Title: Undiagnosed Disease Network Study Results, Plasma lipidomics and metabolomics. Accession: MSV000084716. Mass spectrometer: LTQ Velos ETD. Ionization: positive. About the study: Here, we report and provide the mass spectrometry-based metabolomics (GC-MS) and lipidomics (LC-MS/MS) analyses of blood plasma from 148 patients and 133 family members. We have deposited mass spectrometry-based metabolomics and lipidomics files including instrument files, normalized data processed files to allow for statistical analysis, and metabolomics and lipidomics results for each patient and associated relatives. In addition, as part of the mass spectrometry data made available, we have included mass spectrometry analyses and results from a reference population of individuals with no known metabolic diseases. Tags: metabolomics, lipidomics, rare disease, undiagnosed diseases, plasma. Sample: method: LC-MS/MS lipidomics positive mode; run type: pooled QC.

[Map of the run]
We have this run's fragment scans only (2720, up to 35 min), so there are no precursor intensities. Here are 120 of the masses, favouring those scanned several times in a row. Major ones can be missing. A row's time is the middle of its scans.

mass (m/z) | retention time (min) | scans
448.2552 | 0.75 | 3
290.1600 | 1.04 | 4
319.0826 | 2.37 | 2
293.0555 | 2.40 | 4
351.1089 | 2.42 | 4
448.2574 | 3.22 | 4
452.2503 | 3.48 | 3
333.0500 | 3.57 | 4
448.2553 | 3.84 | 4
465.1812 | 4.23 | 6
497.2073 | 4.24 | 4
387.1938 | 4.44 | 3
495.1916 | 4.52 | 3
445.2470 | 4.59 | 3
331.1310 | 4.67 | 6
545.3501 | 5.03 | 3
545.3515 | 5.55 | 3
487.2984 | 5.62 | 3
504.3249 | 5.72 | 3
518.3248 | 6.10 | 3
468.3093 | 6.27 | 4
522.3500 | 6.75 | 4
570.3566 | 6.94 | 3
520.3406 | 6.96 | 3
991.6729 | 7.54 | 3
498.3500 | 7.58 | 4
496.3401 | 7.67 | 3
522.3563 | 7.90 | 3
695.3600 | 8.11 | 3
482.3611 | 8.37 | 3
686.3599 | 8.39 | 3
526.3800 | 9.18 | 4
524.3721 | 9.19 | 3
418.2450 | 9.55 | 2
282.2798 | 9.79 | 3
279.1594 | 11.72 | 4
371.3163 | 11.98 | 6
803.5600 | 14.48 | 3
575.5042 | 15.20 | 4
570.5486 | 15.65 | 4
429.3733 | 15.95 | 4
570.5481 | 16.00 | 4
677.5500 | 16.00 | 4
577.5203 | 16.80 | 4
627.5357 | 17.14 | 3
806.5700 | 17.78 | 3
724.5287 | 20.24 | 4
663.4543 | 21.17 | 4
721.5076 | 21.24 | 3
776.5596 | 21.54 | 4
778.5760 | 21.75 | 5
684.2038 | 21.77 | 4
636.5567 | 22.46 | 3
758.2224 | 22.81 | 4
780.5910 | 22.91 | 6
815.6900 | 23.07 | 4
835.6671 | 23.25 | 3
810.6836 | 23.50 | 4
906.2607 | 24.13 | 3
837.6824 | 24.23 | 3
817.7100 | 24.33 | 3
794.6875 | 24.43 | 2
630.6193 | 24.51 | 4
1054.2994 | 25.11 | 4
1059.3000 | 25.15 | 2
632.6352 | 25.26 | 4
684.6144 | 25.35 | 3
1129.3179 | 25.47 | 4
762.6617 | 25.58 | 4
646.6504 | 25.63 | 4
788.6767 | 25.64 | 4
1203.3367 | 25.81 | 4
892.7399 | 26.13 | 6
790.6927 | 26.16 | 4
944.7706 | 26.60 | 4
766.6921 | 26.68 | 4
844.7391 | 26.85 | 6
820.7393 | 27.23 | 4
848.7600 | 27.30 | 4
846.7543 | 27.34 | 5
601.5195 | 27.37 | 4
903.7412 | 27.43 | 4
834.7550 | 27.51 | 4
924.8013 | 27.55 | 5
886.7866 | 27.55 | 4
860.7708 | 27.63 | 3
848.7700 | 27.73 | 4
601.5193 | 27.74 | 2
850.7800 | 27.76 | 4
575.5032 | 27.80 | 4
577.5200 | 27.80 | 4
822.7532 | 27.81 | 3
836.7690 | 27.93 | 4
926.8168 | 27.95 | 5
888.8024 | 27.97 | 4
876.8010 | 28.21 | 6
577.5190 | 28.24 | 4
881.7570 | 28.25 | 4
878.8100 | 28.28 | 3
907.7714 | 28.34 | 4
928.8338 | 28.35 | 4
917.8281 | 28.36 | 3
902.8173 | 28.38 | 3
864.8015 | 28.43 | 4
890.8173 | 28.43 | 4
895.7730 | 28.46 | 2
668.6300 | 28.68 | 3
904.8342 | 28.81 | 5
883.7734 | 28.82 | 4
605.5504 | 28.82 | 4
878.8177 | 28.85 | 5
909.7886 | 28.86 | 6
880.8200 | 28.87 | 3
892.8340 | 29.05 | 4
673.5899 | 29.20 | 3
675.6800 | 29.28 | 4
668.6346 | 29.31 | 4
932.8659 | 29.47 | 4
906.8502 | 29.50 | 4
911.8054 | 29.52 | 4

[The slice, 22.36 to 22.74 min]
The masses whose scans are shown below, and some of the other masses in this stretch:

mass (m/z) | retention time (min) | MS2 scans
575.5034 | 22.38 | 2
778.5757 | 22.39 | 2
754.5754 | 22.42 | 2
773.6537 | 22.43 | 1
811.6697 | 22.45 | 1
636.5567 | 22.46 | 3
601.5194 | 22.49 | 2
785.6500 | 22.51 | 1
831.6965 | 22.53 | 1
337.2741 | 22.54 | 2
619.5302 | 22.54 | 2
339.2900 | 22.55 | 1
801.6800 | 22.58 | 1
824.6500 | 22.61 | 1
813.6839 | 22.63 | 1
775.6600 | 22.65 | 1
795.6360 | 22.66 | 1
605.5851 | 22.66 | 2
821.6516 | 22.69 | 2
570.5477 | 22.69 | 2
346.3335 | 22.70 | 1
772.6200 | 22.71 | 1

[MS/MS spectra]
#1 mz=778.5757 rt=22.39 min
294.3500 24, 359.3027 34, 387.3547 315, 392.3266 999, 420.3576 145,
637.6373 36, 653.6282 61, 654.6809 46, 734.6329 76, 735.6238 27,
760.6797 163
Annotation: Tentative composition C45H81NO7P+. A better scan would help confirm this.

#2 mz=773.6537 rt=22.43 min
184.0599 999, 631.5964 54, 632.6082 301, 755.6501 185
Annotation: Tentative composition C44H90N2O6P+. A better scan would help confirm this.

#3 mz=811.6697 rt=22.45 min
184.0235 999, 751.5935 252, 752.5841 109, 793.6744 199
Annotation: Tentative composition C47H92N2O6P+. A better scan would help confirm this.

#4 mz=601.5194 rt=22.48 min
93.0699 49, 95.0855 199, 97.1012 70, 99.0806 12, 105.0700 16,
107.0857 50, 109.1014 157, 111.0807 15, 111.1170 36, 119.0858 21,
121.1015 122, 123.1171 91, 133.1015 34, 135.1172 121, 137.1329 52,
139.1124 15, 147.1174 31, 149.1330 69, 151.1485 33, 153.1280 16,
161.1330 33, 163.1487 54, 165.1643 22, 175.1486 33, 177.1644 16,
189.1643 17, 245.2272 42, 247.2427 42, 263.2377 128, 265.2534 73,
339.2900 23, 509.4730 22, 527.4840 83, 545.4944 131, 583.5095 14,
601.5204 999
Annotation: Tentative composition C39H69O4+. Estimated probability 0.85.
Assigned peaks:
  93.0699 = C7H9+
  95.0855 = C7H11+
  97.1012 = C7H13+
  99.0806 = C6H11O+
  105.0700 = C8H9+
  107.0857 = C8H11+
  109.1014 = C8H13+
  111.0807 = C7H11O+
  111.1170 = C8H15+
  119.0858 = C9H11+
  121.1015 = C9H13+
  123.1171 = C9H15+
  133.1015 = C10H13+
  135.1172 = C10H15+
  137.1329 = C10H17+
  139.1124 = C9H15O+
  147.1174 = C11H15+
  149.1330 = C11H17+
  151.1485 = C11H19+
  153.1280 = C10H17O+
  161.1330 = C12H17+
  163.1487 = C12H19+
  165.1643 = C12H21+
  175.1486 = C13H19+
  177.1644 = C13H21+
  189.1643 = C14H21+
  245.2272 = C18H29+
  247.2427 = C18H31+
  263.2377 = C18H31O+
  265.2534 = C18H33O+
  339.2900 = C21H39O3+
  509.4730 = C36H61O+
  527.4840 = C36H63O2+
  545.4944 = C36H65O3+
  583.5095 = C39H67O3+
  601.5204 = C39H69O4+ (precursor)

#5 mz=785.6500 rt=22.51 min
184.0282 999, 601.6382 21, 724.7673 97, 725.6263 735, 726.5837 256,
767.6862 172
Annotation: Tentative composition C45H90N2O6P+. Estimated probability 0.73.
Assigned peaks:
  184.0282 = C8H9O3P+•
  726.5837 = C42H81NO6P+

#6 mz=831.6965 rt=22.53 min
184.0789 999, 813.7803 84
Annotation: Tentative composition C47H96N2O7P+.

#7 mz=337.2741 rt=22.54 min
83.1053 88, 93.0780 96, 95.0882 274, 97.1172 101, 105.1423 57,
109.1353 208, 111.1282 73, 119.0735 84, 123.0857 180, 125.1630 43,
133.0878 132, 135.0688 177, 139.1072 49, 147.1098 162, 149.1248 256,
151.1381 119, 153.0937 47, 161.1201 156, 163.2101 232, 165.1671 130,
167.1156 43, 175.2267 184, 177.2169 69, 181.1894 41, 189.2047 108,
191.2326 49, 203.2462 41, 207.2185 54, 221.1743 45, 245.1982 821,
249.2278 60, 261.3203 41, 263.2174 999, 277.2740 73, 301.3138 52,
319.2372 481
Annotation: The ion is C21H37O3+. A better scan would help confirm this. Much of the strong signal is not assigned to this ion.

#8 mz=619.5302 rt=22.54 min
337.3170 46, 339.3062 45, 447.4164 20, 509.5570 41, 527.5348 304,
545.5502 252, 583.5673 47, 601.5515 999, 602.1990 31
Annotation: Likely inorganic or metal-containing ion. Estimated probability 0.80.

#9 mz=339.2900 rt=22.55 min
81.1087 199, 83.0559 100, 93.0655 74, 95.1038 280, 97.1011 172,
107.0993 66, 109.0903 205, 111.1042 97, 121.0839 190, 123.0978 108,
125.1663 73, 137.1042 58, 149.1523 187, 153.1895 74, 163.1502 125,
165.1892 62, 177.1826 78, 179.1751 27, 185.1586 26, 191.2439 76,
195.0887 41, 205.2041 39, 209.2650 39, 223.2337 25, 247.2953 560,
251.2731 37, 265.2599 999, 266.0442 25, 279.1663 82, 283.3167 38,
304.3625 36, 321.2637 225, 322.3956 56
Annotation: The ion is C21H39O3+. A better scan would help confirm this. Much of the strong signal is not assigned to this ion.

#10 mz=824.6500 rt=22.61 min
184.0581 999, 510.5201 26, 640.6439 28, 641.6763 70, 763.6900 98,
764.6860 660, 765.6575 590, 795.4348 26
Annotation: Tentative composition C48H91NO7P+. A better scan would help confirm this.

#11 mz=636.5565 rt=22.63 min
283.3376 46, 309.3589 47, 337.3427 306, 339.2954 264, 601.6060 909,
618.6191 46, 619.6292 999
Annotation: Tentative composition C39H74NO5+. A better scan would help confirm this. Much of the strong signal is not assigned to this ion.

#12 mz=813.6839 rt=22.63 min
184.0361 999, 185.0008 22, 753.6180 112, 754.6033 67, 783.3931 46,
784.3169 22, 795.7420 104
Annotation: The ion is C47H94N2O6P+. A better scan would help confirm this.

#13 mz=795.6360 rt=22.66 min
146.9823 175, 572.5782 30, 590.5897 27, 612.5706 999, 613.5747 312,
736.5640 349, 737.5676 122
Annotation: C44H89N2NaO6P+; most likely C44H89N2O6P as [M+Na]+. No structure assigned. Estimated probability 0.78. Class: Sphingolipids.
Assigned peaks:
  146.9823 = C2H5NaO4P+
  736.5640 = C41H80NNaO6P+

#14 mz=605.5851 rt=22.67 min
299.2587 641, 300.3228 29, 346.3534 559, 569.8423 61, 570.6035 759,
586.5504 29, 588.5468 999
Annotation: Likely inorganic or metal-containing ion. Estimated probability 0.80.

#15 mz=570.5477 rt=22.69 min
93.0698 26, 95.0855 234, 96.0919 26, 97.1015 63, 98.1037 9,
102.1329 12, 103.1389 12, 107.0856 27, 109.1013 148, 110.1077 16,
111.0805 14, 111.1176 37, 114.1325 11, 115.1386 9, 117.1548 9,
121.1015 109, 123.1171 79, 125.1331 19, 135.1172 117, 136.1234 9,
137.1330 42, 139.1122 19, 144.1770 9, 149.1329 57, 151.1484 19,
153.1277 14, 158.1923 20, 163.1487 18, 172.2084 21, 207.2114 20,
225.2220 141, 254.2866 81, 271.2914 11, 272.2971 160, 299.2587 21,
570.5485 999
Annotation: Tentative composition C35H72NO4+. A better scan would help confirm this. Estimated probability 0.78.
Assigned peaks:
  93.0698 = C7H9+
  95.0855 = C7H11+
  97.1015 = C7H13+
  107.0856 = C8H11+
  109.1013 = C8H13+
  111.0805 = C7H11O+
  111.1176 = C8H15+
  121.1015 = C9H13+
  123.1171 = C9H15+
  125.1331 = C9H17+
  135.1172 = C10H15+
  137.1330 = C10H17+
  139.1122 = C9H15O+
  149.1329 = C11H17+
  151.1484 = C11H19+
  153.1277 = C10H17O+
  163.1487 = C12H19+
  207.2114 = C15H27+
  225.2220 = C15H29O+
  299.2587 = C18H35O3+
  570.5485 = C35H72NO4+ (precursor)

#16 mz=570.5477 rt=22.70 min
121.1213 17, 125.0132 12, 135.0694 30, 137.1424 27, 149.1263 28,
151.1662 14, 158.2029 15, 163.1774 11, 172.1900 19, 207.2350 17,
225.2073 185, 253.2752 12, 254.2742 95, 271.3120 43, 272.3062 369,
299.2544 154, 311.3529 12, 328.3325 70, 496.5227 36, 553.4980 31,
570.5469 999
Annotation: Tentative composition C35H72NO4+. A better scan would help confirm this.

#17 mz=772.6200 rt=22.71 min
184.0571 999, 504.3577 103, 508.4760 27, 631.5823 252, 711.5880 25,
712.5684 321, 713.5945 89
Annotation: Tentative composition C44H87NO7P+. A better scan would help confirm this.

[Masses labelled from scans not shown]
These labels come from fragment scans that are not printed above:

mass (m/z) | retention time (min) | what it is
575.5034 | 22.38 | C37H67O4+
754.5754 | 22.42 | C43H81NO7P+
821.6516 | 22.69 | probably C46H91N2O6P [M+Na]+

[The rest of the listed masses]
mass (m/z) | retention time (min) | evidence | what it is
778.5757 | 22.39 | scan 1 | tentatively C45H81NO7P+
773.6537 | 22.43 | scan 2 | tentatively C44H90N2O6P+
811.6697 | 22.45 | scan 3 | tentatively C47H92N2O6P+
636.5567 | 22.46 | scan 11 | tentatively C39H74NO5+ (the spectrum may be mixed)
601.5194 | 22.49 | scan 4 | tentatively C39H69O4+
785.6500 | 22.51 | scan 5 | tentatively C45H90N2O6P+
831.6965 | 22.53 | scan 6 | tentatively C47H96N2O7P+
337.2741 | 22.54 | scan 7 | probably C21H37O3+ (the spectrum may be mixed)
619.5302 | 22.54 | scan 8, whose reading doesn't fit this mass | no label
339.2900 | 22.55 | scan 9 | probably C21H39O3+ (the spectrum may be mixed)
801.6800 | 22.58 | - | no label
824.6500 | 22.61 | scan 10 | tentatively C48H91NO7P+
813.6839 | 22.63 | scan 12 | probably C47H94N2O6P+
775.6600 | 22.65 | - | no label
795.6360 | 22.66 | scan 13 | probably C44H89N2O6P [M+Na]+
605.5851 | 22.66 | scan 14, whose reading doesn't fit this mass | no label
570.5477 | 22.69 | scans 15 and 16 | tentatively C35H72NO4+
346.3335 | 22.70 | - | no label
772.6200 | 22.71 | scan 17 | tentatively C44H87NO7P+